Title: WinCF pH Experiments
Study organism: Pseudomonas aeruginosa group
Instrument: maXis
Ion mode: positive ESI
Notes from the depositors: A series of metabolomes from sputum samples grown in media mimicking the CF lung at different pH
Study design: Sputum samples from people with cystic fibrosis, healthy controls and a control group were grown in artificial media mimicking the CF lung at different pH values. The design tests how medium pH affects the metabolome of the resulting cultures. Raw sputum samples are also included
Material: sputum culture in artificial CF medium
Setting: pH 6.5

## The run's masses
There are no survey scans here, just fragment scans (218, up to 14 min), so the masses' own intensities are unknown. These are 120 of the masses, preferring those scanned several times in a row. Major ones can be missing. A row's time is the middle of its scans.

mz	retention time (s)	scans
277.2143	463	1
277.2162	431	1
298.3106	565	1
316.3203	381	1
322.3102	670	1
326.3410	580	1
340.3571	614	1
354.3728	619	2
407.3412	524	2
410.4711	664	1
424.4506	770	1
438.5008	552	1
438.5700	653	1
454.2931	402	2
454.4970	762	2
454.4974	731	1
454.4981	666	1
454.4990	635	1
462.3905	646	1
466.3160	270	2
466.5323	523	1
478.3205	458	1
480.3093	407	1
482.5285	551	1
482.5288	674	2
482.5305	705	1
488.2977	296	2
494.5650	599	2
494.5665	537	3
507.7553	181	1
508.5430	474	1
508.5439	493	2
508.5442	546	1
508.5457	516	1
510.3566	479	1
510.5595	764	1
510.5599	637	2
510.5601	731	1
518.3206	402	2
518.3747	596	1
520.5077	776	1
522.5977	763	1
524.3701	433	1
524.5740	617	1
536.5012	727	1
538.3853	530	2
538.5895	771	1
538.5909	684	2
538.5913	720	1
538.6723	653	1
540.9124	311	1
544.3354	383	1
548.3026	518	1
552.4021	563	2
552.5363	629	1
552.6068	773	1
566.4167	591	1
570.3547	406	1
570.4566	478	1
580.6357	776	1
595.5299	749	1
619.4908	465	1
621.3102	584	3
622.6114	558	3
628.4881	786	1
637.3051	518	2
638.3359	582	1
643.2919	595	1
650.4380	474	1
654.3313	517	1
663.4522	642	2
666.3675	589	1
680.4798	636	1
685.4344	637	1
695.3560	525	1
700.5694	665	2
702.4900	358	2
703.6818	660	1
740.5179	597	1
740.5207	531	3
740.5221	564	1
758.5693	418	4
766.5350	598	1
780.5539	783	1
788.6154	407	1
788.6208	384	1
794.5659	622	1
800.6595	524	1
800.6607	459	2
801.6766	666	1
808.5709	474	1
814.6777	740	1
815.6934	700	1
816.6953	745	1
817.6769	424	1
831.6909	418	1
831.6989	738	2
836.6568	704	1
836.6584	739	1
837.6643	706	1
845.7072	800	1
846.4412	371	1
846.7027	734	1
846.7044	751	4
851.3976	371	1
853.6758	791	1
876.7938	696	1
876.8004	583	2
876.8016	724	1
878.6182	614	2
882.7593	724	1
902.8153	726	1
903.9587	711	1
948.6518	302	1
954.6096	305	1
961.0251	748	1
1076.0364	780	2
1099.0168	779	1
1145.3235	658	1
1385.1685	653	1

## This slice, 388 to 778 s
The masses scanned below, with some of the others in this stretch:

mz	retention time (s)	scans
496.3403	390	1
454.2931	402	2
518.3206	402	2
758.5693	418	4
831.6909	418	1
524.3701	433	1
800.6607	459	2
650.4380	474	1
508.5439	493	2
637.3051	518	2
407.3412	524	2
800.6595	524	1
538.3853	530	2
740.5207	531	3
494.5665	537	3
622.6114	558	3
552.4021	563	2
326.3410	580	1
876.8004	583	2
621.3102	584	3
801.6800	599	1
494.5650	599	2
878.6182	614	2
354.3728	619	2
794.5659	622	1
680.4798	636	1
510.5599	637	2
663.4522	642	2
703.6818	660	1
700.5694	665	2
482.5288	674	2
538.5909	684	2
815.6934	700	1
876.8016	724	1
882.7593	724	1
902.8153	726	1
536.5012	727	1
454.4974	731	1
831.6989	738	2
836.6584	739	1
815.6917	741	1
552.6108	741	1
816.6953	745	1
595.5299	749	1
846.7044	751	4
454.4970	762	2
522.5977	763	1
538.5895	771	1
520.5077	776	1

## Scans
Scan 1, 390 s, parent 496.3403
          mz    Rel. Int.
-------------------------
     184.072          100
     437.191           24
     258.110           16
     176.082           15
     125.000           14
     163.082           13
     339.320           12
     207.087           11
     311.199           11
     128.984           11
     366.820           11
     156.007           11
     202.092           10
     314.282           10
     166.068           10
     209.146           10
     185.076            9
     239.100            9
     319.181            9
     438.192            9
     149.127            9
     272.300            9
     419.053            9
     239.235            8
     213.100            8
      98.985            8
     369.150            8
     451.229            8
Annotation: Ion formula C24H51NO7P+; adduct and structure open.
Peak assignments: m/z 311.199 C14H32O5P+ loss of C10H19NO2; m/z 258.110 C8H21NO6P+; m/z 239.235 C16H31O+; m/z 125.000 C2H6O4P+; m/z 98.985 H4O4P+

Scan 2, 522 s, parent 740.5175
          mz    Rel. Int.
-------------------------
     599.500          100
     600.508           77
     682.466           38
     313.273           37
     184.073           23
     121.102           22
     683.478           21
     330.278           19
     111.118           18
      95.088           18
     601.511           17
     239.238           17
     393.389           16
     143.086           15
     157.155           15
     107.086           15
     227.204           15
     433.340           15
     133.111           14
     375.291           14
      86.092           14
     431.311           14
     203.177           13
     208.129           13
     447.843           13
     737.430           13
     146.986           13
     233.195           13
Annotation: Tentative composition C41H75NO8P+. A better scan would help confirm this.

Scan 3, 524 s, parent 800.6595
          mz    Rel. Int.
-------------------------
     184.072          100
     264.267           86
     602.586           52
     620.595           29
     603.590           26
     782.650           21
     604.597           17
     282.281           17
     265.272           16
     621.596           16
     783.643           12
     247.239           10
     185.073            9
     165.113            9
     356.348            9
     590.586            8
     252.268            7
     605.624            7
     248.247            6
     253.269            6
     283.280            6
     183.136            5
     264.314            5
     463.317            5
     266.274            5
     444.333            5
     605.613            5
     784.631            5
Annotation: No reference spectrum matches. Formula: undetermined. Mass differences fit H2O to 782.650, C6H12O6 to 620.595.

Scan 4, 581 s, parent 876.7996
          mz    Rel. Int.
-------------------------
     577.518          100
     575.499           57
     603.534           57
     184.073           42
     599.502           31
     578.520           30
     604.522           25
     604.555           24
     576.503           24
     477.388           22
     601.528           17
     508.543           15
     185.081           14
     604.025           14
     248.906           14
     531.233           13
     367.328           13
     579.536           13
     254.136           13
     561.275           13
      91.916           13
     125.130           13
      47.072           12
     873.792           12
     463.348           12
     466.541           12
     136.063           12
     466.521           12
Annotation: [M+NH4]+ of TG 52:2, C55H102O6 (rule-based lipid annotation).
Peak assignments: m/z 603.534 C39H71O4+; m/z 579.536 C37H71O4+; m/z 577.518 C37H69O4+; m/z 575.499 C37H67O4+; m/z 508.543 C34H70NO+; m/z 185.081 C9H13O4+

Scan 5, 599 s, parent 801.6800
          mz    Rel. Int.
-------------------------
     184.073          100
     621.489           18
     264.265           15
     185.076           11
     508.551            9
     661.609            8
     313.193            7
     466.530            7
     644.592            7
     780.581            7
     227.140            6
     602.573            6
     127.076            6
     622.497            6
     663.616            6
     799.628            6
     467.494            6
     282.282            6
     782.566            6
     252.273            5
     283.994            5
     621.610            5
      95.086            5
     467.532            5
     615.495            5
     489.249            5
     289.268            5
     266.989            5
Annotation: Tentatively the lipid SM 41:1;O2 (C46H93N2O6P, [M+H]+).
Peak assignments: m/z 467.532 C31H67N2+; m/z 467.494 C30H63N2O+; m/z 127.076 C7H11O2+; m/z 95.086 C7H11+

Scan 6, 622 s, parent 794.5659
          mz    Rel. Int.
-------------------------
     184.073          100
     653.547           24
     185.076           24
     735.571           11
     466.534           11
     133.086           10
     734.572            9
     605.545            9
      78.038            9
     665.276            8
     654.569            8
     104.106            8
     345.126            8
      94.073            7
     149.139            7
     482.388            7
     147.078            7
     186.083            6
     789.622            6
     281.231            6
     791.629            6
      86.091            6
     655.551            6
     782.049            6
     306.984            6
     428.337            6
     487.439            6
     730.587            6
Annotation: Tentative composition C45H81NO8P+.
Peak assignments: m/z 735.571 C44H80O6P+ loss of CHNO2; m/z 466.534 C32H68N+; m/z 428.337 C24H46NO5+; m/z 104.106 C5H14NO+

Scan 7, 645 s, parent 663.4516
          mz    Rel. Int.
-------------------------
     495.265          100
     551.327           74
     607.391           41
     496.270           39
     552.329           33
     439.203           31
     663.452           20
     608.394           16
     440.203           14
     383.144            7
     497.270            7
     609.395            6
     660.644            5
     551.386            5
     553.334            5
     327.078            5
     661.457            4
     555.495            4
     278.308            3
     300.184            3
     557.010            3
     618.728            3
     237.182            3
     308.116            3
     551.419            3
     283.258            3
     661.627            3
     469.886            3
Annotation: C42H63O4P, seen as [M+H]+. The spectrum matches Tris(2,4-di-tert-butylphenyl)phosphate, CC(C)(C)c1cc(C(C)(C)C)ccc1OP(=O)(Oc1ccc(C(C)(C)C)cc1C(C)(C)C)Oc1ccc(C(C)(C)C)cc1C(C)(C)C (MSI level 2). (Organic phosphoric acids and derivatives).
Peak assignments: m/z 663.452 C42H64O4P+ precursor; m/z 607.391 C38H56O4P+ loss of C4H8; m/z 551.327 C34H48O4P+ loss of C8H16; m/z 495.265 C30H40O4P+ loss of C12H24; m/z 439.203 C26H32O4P+; m/z 327.078 C18H16O4P+

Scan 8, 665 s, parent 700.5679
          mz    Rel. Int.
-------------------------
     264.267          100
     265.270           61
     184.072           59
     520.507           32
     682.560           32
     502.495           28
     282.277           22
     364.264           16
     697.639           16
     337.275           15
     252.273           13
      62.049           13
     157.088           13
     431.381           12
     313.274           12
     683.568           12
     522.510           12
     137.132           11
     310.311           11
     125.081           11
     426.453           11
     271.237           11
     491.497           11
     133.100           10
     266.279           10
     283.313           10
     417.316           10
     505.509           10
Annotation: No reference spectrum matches. Formula: undetermined. Mass differences fit H2O to 682.560. Low-mass fragments fit 137.132 C10H17+.

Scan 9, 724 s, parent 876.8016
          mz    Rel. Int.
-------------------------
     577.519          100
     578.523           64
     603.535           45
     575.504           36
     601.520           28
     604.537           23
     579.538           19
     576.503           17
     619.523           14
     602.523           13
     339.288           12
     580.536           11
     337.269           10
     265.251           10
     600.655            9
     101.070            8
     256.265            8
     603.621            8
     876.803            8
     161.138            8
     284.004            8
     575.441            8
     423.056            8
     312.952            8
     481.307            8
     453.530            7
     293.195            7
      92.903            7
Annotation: Level 3: TG 52:2 | C55H102O6 | [M+NH4]+.
Peak assignments: m/z 876.803 C55H106NO6+ precursor; m/z 603.535 C39H71O4+; m/z 577.519 C37H69O4+; m/z 575.504 C37H67O4+; m/z 339.288 C21H39O3+; m/z 293.195 C14H29O6+; m/z 265.251 C18H33O+; m/z 256.265 C16H34NO+

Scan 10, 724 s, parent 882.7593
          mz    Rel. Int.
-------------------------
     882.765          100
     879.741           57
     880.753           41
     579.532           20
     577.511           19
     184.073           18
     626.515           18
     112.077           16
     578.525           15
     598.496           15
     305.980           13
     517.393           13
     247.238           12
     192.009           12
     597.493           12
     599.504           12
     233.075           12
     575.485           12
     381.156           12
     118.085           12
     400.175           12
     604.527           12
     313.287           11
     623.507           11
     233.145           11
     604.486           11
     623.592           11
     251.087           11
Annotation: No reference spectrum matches. Formula: undetermined. Low-mass fragments fit 118.085 C5H12NO2+, 112.077 C6H10NO+.

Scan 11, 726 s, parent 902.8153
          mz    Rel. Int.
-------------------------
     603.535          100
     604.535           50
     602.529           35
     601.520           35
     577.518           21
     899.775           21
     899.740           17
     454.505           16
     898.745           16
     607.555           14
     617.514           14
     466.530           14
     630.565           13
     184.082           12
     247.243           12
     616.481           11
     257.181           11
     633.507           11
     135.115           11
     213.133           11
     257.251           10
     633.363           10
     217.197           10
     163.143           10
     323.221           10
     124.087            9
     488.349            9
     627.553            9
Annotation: Lipid: TG 54:3 (C57H104O6, [M+NH4]+).
Peak assignments: m/z 633.507 C39H69O6+; m/z 630.565 C37H76NO6+; m/z 627.553 C38H75O6+; m/z 617.514 C39H69O5+; m/z 603.535 C39H71O4+; m/z 602.529 C39H70O4+•; m/z 601.520 C39H69O4+; m/z 577.518 C37H69O4+; m/z 323.221 C19H31O4+; m/z 247.243 C18H31+

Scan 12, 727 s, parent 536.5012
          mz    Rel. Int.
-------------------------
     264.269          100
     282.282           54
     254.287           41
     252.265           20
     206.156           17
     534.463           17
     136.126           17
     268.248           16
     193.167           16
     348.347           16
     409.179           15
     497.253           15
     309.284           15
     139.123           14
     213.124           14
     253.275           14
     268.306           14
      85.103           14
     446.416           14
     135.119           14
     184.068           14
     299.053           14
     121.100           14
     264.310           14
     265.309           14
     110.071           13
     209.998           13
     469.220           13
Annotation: Cer 18:1;O2/16:1, C34H65NO3, [M+H]+; ceramide by its class-specific fragments.
Peak assignments: m/z 264.269 C18H34N+; m/z 121.100 C9H13+

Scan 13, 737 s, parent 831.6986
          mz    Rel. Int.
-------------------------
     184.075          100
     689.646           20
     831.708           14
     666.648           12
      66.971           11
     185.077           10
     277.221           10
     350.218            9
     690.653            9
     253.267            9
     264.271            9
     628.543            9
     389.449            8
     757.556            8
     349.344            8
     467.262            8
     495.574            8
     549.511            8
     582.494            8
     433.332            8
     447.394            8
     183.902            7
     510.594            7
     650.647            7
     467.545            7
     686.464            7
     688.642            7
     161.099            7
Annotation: Likely formula C47H95N2O7P ([M+H]+, ion C47H96N2O7P+). A better scan would help confirm this.
Peak assignments: m/z 690.653 C41H89NO4P+ loss of C6H7NO3; m/z 628.543 C37H75NO4P+; m/z 549.511 C31H70N2O3P+; m/z 349.344 C24H45O+

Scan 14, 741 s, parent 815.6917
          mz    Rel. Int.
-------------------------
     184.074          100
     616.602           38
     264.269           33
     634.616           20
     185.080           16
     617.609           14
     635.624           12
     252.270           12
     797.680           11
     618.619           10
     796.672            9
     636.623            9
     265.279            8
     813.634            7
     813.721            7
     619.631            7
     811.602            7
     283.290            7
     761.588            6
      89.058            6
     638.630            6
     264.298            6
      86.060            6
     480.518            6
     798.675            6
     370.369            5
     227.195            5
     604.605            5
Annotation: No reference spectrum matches. Formula: undetermined. Mass differences fit H2O to 797.680, C6H12O6 to 635.624. Low-mass fragments fit 86.060 C4H8NO+.

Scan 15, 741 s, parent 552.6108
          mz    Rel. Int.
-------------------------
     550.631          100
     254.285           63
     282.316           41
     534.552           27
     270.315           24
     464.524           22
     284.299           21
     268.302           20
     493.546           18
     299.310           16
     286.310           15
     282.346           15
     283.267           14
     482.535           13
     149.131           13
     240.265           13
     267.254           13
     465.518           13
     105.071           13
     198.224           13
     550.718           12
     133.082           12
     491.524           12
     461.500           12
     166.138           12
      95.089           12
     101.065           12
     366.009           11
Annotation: Tentative composition C37H78NO+. A better scan would help confirm this. Some main peaks are unassigned, so the spectrum may be mixed.

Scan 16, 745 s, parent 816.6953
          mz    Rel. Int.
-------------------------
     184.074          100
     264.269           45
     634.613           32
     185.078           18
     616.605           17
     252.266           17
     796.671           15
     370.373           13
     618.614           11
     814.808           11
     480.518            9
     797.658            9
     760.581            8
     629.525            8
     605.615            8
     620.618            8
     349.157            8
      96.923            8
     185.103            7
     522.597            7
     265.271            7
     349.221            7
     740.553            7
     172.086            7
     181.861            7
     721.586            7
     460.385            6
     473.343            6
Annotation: Tentatively the lipid SM 41:2;O2 (C46H91N2O6P, [M+NH4]+).
Peak assignments: m/z 629.525 C37H74O5P+ loss of C9H21N3O; m/z 618.614 C41H80NO2+ loss of C5H15N2O4P; m/z 616.605 C41H78NO2+; m/z 522.597 C36H76N+; m/z 264.269 C18H34N+; m/z 172.086 C10H10N3+

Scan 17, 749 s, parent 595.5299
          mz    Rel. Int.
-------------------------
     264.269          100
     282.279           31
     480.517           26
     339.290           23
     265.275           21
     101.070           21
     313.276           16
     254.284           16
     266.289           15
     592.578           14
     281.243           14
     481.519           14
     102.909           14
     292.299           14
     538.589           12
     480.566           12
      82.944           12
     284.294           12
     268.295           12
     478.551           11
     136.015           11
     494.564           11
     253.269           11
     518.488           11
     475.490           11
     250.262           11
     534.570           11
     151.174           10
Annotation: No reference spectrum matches. Formula: undetermined. Low-mass fragments fit 101.070 C4H9N2O+.

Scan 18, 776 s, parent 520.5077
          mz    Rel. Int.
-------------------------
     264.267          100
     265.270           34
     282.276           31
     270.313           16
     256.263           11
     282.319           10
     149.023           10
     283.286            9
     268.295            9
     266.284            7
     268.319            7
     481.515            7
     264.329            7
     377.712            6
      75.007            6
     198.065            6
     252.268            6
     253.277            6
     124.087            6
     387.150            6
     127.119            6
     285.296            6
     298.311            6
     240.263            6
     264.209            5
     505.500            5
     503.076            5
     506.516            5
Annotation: Ion formula C34H66NO2+; adduct and structure open. Likely class: Sphingolipids.
Peak assignments: m/z 298.311 C19H40NO+; m/z 266.284 C18H36N+; m/z 264.267 C18H34N+; m/z 256.263 C16H34NO+; m/z 252.268 C17H34N+

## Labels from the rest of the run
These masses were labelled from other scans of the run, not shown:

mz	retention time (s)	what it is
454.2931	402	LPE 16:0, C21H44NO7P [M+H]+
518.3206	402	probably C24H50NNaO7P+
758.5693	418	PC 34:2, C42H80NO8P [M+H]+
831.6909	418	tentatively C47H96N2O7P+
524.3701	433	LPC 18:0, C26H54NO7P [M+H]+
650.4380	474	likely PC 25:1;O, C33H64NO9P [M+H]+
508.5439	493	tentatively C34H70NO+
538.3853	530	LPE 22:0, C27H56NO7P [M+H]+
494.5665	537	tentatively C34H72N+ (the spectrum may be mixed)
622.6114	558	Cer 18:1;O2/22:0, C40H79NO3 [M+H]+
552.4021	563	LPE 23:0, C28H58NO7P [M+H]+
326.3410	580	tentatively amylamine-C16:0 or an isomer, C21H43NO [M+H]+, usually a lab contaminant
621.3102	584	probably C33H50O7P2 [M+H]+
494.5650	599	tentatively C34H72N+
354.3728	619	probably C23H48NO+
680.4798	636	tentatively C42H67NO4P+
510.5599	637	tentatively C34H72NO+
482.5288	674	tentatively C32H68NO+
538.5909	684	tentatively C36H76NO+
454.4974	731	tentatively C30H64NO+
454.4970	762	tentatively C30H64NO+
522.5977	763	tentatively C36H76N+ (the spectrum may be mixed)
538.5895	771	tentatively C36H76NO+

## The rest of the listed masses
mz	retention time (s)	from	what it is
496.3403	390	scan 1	C24H51NO7P+
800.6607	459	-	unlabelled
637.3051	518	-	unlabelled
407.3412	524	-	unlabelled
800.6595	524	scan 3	unlabelled
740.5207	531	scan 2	tentatively C41H75NO8P+
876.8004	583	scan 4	TG 52:2, C55H102O6 [M+NH4]+
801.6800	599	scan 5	tentatively SM 41:1;O2, C46H93N2O6P [M+H]+
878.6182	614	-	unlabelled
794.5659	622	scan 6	tentatively C45H81NO8P+
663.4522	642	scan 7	putatively Tris(2,4-di-tert-butylphenyl)phosphate, C42H63O4P [M+H]+, usually a lab contaminant
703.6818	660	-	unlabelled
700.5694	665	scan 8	unlabelled
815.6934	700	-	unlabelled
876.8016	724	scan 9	TG 52:2, C55H102O6 [M+NH4]+
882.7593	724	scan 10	unlabelled
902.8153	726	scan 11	TG 54:3, C57H104O6 [M+NH4]+
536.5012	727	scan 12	Cer 18:1;O2/16:1, C34H65NO3 [M+H]+
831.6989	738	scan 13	probably C47H95N2O7P [M+H]+
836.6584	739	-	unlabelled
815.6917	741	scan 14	unlabelled
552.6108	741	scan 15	tentatively C37H78NO+ (the spectrum may be mixed)
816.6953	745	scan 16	tentatively SM 41:2;O2, C46H91N2O6P [M+NH4]+
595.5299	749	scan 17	unlabelled
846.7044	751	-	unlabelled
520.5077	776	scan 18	C34H66NO2+